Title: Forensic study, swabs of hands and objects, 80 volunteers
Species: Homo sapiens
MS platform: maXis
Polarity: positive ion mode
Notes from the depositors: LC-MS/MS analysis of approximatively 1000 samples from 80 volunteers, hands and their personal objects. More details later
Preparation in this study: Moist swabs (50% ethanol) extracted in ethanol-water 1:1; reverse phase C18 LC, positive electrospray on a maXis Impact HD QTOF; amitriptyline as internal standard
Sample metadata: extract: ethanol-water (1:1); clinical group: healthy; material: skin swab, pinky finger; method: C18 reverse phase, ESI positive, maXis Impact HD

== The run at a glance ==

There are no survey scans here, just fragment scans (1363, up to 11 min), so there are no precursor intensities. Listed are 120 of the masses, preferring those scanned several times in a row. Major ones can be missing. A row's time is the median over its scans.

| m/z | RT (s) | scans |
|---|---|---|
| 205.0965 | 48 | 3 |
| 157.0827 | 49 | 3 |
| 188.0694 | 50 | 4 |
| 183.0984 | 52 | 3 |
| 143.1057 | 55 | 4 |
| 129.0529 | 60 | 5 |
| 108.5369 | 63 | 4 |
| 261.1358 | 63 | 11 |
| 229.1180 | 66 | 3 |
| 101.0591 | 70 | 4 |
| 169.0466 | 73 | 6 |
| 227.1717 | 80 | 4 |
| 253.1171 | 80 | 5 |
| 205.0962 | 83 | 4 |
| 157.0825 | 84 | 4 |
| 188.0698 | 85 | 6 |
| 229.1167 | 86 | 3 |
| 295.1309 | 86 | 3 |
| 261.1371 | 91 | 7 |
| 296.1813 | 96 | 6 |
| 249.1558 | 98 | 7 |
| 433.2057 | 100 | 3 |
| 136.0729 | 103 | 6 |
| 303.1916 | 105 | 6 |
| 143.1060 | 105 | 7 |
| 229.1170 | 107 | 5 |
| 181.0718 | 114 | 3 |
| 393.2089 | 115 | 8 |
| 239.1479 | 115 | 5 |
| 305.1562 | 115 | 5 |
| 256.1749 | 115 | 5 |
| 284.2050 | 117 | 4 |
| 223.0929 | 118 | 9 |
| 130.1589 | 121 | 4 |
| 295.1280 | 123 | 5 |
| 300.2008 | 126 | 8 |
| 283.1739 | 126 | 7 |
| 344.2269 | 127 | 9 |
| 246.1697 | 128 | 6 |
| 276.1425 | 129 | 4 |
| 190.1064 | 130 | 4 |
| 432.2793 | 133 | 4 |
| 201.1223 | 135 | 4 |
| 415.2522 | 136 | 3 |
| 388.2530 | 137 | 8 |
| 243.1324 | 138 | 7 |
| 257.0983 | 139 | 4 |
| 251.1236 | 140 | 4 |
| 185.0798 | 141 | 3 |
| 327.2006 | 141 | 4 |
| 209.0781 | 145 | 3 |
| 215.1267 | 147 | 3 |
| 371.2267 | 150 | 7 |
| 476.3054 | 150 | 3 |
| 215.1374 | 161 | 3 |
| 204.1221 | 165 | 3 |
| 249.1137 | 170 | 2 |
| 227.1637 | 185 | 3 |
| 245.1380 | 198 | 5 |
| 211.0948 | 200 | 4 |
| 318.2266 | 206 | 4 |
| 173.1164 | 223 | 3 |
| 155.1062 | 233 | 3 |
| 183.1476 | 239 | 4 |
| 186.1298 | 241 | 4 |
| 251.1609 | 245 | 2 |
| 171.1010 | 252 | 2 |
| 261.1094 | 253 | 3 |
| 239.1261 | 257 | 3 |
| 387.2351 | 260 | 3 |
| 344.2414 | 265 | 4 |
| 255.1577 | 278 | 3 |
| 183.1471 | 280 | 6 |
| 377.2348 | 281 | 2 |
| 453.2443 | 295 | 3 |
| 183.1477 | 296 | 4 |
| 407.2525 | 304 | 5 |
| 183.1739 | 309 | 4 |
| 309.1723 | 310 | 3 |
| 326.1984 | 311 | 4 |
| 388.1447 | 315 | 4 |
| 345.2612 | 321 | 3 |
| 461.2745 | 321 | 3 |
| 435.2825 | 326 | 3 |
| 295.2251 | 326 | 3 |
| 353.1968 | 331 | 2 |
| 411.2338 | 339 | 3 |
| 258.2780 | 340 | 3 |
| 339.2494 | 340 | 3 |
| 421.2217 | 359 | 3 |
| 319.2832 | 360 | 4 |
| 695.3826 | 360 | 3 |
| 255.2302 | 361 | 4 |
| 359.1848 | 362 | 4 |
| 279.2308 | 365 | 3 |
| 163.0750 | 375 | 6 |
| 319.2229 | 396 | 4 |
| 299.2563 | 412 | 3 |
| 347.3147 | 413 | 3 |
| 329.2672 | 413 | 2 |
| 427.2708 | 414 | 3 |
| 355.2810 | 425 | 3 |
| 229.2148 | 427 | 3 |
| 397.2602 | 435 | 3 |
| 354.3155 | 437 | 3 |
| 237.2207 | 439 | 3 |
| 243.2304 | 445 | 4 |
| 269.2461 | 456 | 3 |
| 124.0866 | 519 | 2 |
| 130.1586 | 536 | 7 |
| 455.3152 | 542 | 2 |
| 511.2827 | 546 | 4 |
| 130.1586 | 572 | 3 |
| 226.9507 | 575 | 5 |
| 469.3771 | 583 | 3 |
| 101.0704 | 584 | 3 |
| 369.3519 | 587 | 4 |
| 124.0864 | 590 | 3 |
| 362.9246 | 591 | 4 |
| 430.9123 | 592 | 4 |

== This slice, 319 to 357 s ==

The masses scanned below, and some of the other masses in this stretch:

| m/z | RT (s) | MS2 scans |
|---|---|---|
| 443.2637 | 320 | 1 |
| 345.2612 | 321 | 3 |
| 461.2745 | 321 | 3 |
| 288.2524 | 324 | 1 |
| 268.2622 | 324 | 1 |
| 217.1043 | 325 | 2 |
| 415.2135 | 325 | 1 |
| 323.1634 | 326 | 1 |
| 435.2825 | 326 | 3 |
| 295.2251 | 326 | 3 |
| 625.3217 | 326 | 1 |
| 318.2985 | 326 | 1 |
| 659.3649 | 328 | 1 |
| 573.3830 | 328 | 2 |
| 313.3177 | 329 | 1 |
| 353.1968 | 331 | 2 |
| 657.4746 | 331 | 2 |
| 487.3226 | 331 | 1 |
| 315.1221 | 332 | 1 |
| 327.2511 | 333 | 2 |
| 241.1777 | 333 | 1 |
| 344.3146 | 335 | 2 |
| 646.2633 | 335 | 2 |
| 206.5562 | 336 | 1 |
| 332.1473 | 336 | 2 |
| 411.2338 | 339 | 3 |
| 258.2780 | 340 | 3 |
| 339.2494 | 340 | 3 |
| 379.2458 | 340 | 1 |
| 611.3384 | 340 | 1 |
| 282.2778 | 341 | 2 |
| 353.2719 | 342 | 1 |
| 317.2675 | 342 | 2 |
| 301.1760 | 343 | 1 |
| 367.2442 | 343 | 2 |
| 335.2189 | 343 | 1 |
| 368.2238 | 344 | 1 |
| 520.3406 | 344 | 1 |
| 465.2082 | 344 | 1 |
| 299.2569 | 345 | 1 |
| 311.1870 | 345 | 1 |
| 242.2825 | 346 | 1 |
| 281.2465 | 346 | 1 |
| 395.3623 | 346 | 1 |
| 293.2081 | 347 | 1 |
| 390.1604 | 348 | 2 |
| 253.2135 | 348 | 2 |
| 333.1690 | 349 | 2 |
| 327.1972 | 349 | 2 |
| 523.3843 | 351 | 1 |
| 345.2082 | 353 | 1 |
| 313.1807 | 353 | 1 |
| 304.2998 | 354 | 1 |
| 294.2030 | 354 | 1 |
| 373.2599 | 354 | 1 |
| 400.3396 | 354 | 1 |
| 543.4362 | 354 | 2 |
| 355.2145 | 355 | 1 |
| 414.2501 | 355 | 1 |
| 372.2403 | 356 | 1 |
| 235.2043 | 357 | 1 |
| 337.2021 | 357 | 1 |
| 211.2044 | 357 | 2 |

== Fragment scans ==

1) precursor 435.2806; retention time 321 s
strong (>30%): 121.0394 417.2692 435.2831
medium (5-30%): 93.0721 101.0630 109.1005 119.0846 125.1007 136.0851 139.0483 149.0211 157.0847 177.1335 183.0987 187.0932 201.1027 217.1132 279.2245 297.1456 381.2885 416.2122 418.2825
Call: Mass differences fit H2O to 417.2692. Small ions: 119.0846 C9H11+, 109.1005 C8H13+.

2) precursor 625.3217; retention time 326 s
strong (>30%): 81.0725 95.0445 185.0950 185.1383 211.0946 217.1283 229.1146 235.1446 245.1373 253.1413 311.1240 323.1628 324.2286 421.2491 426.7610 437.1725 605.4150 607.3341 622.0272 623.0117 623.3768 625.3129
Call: Best ion formula, uncertain: C30H50NaO12+. Another ion of the same compound would help confirm this.

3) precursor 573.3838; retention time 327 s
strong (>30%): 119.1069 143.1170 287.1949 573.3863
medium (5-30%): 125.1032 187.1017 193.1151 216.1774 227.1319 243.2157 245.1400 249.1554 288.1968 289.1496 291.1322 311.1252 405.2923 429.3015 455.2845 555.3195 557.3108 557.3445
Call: The ion at 287.1949 would be the monomer if this is a proton-bound dimer. Small ions: 119.1069 C6H15O2+.

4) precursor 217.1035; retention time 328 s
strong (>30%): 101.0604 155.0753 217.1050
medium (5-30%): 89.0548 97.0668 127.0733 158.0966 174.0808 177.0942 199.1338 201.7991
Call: No annotation.

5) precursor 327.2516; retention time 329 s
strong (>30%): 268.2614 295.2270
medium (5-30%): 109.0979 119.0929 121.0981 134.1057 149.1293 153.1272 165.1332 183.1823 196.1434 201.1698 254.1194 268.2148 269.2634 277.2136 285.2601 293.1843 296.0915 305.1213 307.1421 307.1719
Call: Best ion formula, uncertain: C19H35O4+. A better scan would help confirm this. Much of the strong signal is not assigned to this ion.

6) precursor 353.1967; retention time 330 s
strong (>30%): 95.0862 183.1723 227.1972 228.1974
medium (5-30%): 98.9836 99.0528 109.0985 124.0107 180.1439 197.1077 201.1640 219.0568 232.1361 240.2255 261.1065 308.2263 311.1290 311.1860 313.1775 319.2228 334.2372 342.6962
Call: Mass differences fit C2H2O to 311.1860. Small ions: 95.0862 C7H11+.

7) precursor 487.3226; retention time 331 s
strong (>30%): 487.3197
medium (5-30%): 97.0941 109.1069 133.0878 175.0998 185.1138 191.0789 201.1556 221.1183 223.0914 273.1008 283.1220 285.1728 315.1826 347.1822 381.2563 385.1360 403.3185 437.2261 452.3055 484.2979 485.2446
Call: Best ion formula, uncertain: C24H48NaO8+. Another ion of the same compound would help confirm this.

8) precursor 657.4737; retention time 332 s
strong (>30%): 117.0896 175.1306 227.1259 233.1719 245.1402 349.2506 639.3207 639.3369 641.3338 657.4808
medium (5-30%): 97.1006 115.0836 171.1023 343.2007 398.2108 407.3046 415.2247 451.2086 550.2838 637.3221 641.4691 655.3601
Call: Best ion formula, uncertain: C33H69O12+. A better scan would help confirm this. Much of the strong signal is not assigned to this ion.

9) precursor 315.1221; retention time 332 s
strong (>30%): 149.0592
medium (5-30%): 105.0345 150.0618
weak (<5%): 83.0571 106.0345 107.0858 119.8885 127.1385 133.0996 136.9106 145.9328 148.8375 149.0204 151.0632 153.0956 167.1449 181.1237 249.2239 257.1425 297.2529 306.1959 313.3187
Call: [M+H]+ of C18H18O5; a weak lead is Diethylene glycol dibenzoate, O=C(OCCOCCOC(=O)c1ccccc1)c1ccccc1 or something close to it. A better scan would help confirm this.
Annotated peaks:
149.0592 C9H9O2+ (C9H10O3 lost)
Structure candidates for C18H18O5 [M+H]+, most likely first:
0.39 Diethylene glycol dibenzoate, O=C(OCCOCCOC(=O)c1ccccc1)c1ccccc1
0.61 something else

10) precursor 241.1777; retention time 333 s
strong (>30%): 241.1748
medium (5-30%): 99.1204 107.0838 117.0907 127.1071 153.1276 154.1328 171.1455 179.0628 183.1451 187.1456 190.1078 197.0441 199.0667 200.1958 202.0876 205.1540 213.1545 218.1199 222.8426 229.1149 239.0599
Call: Best ion formula, uncertain: C12H26NaO3+. Another ion of the same compound would help confirm this. Much of the strong signal is not assigned to this ion.

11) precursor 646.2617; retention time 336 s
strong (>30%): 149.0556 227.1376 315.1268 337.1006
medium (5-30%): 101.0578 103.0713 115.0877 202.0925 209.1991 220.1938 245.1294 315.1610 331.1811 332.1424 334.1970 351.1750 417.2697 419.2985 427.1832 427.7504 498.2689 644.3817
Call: Elutes with scan 9, and together they fit one molecule, C18H18O5, as [M+H]+ there and [2M+NH4]+ here. The ion is then C36H40NO10+.

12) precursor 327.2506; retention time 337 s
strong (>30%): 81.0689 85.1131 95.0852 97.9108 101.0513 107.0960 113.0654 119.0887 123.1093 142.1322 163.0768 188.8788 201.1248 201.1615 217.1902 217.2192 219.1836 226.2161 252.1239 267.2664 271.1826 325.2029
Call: Best ion formula, uncertain: C19H35O4+. A better scan would help confirm this. Much of the strong signal is not assigned to this ion.

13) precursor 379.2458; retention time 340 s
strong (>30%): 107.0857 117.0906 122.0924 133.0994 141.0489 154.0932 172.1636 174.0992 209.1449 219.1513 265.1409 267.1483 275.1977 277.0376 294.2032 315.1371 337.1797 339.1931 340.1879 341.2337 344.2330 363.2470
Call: Best ion formula, uncertain: C22H35O5+. A better scan would help confirm this. Much of the strong signal is not assigned to this ion.

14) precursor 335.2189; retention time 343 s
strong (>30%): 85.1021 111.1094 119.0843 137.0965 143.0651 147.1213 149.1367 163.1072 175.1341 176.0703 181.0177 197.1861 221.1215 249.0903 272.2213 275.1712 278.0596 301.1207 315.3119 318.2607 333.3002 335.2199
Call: Best ion formula, uncertain: C18H32NaO4+. Another ion of the same compound would help confirm this. Much of the strong signal is not assigned to this ion.

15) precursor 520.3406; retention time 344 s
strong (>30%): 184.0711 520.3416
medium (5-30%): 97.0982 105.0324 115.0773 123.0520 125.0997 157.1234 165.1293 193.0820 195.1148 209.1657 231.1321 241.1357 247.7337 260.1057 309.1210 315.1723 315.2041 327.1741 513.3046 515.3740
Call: Unknown.

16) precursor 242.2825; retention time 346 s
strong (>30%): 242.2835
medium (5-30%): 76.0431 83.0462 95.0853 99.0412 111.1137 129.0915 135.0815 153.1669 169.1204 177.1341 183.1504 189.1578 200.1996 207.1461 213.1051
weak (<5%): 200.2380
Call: Best ion formula, uncertain: C16H36N+. A better scan would help confirm this.

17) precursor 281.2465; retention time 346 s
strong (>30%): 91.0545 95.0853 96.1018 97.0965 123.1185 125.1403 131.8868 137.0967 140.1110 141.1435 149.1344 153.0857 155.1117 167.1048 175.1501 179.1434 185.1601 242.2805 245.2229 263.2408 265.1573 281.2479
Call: Composition C18H33O2+; not identified further. Much of the strong signal is not assigned to this ion.

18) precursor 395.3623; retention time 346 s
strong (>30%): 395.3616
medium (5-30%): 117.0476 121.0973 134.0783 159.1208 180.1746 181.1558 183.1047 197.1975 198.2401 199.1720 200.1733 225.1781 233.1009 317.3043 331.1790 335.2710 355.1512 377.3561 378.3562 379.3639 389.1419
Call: Unknown.

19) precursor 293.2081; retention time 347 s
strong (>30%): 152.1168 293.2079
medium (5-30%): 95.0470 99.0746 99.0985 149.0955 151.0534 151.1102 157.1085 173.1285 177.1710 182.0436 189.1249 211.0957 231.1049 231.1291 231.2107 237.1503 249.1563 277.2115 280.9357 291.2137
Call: Best ion formula, uncertain: C18H29O3+. A better scan would help confirm this. Much of the strong signal is not assigned to this ion.

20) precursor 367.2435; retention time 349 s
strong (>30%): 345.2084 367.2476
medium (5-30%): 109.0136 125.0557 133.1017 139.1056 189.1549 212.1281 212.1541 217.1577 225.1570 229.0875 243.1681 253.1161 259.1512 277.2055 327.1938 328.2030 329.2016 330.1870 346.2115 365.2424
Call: Small ions: 133.1017 C10H13+.

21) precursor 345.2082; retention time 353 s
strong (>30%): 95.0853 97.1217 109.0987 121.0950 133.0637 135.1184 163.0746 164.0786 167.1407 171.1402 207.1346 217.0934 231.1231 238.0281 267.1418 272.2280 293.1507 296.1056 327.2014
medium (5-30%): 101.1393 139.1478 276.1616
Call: Small ions: 139.1478 C10H19+, 95.0853 C7H11+.

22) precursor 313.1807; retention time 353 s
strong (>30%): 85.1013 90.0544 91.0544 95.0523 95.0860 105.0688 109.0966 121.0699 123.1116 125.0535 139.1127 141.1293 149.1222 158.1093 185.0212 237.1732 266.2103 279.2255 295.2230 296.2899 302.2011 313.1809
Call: Best ion formula, uncertain: C20H25O3+. This spectrum alone may not be enough to confirm it. Much of the strong signal is not assigned to this ion.

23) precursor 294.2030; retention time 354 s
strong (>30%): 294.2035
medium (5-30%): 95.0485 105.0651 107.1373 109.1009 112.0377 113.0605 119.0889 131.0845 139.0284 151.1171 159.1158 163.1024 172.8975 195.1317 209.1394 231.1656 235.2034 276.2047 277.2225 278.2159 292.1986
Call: Composition C15H29NNaO3+; not identified further. Another ion of the same compound would help confirm this.

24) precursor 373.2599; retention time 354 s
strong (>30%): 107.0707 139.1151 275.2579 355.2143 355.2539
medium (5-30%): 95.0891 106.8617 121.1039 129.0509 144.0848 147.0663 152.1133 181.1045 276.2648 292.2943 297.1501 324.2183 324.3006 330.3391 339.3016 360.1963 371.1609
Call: Best ion formula, uncertain: C20H37O6+. A better scan would help confirm this. Much of the strong signal is not assigned to this ion.

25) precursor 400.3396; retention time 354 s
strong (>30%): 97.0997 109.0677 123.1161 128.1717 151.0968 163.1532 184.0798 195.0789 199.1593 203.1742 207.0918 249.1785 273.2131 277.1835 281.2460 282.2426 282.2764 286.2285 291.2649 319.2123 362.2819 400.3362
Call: Best ion formula, uncertain: C23H46NO4+. Much of the strong signal is not assigned to this ion.

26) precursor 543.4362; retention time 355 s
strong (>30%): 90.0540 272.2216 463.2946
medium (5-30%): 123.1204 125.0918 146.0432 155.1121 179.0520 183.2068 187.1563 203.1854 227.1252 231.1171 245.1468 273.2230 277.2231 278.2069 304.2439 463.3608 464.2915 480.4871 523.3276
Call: Best ion formula, uncertain: C30H59N2O6+. Much of the strong signal is not assigned to this ion.

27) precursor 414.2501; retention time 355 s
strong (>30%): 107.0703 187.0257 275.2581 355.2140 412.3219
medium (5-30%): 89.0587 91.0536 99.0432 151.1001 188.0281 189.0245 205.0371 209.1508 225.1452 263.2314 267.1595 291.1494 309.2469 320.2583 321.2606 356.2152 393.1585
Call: Ion C18H40NO7S+, likely [M+NH4]+ of C18H36O7S; structure open. A better scan would help confirm this.
Annotated peaks:
355.2140 C16H35O6S+ (C2H5NO lost)
321.2606 C17H37O5+ (CH3NO2S lost)
275.2581 C16H35O3+ (C2H5NO4S lost)
267.1595 C15H23O4+
107.0703 C4H11O3+
99.0432 C5H7O2+
91.0536 C7H7+
89.0587 C4H9O2+
Structure candidates for C18H36O7S [M+NH4]+, most likely first:
0.12 CCCCCCCCCCCCOCCOCCOS(=O)(=O)OC(C)=O (in silico)
0.88 something else

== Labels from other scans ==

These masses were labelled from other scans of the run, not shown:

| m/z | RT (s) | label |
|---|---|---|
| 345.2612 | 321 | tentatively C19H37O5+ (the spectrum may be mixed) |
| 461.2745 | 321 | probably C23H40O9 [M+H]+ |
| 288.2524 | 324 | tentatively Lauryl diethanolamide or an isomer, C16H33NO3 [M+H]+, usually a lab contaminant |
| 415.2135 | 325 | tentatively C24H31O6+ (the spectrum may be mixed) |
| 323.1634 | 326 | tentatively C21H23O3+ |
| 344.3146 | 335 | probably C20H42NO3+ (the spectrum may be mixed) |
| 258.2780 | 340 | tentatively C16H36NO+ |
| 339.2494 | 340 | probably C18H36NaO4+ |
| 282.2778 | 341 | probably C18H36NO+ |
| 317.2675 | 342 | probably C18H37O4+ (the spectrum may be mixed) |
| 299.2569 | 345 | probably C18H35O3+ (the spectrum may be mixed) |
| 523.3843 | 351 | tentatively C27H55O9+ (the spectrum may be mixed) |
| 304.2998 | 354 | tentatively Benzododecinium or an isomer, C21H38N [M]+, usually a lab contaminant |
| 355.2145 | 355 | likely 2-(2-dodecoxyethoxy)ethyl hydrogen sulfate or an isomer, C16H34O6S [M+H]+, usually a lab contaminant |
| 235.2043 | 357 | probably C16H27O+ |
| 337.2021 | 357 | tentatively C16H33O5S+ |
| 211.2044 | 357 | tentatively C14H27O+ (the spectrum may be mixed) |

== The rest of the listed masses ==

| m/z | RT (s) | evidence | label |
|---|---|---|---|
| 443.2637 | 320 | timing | probably [M+H-H2O]+ of the molecule that gives 461.2745 (C23H40O9) |
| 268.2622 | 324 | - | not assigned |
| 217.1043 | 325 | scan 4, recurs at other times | not assigned (perhaps background, or a peak's tail) |
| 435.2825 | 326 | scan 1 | not assigned |
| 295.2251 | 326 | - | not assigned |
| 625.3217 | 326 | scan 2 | tentatively C30H50NaO12+ |
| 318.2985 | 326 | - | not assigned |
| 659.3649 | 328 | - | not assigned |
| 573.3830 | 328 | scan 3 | not assigned |
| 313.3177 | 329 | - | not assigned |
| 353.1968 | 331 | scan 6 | not assigned |
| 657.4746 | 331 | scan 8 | tentatively C33H69O12+ (the spectrum may be mixed) |
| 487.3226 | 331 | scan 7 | tentatively C24H48NaO8+ |
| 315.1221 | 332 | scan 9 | tentatively Diethylene glycol dibenzoate or an isomer, C18H18O5 [M+H]+, usually a lab contaminant |
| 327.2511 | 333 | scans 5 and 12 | tentatively C19H35O4+ (the spectrum may be mixed) |
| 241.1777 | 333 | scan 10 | tentatively C12H26NaO3+ (the spectrum may be mixed) |
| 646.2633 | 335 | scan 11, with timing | probably [2M+NH4]+ of the molecule that gives 315.1221 (tentatively Diethylene glycol dibenzoate or an isomer), usually a lab contaminant |
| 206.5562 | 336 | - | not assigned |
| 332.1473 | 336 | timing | probably [M+NH4]+ of the molecule that gives 315.1221 (tentatively Diethylene glycol dibenzoate or an isomer), usually a lab contaminant |
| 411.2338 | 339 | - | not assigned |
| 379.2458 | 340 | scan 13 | tentatively C22H35O5+ (the spectrum may be mixed) |
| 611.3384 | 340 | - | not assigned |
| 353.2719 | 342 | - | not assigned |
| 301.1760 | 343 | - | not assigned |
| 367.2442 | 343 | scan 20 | not assigned |
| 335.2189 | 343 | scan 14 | tentatively C18H32NaO4+ (the spectrum may be mixed) |
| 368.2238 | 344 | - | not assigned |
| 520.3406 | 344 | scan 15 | not assigned |
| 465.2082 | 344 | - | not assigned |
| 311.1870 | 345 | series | likely a PEG-type polymer or detergent, in a series 44.026 Da apart in neutral mass |
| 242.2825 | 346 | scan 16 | tentatively C16H36N+ |
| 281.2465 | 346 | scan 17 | probably C18H33O2+ (the spectrum may be mixed) |
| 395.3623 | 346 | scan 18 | not assigned |
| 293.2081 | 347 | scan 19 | tentatively C18H29O3+ (the spectrum may be mixed) |
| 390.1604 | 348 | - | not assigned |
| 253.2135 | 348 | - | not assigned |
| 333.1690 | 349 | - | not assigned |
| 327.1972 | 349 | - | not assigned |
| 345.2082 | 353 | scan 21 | not assigned |
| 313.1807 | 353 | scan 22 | tentatively C20H25O3+ (the spectrum may be mixed) |
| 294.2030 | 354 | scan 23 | probably C15H29NNaO3+ |
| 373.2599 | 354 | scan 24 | tentatively C20H37O6+ (the spectrum may be mixed) |
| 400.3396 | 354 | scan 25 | tentatively C23H46NO4+ (the spectrum may be mixed) |
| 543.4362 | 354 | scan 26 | tentatively C30H59N2O6+ (the spectrum may be mixed) |
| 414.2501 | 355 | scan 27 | probably C18H36O7S [M+NH4]+ |
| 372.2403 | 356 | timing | probably [M+NH4]+ of the molecule that gives 355.2145 (likely 2-(2-dodecoxyethoxy)ethyl hydrogen sulfate or an isomer), usually a lab contaminant |

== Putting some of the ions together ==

- At 321 s, 2 masses probably come from one molecule, C23H40O9: 461.2745 [M+H]+ and 443.2637 [M+H-H2O]+.
- At 332 s, 3 masses probably come from one molecule, tentatively Diethylene glycol dibenzoate or an isomer (C18H18O5), usually a lab contaminant: 315.1221 [M+H]+, 332.1473 [M+NH4]+ and 646.2633 [2M+NH4]+.
- At 355 s, 2 masses probably come from one molecule, likely 2-(2-dodecoxyethoxy)ethyl hydrogen sulfate or an isomer (C16H34O6S), usually a lab contaminant: 355.2145 [M+H]+ and 372.2403 [M+NH4]+.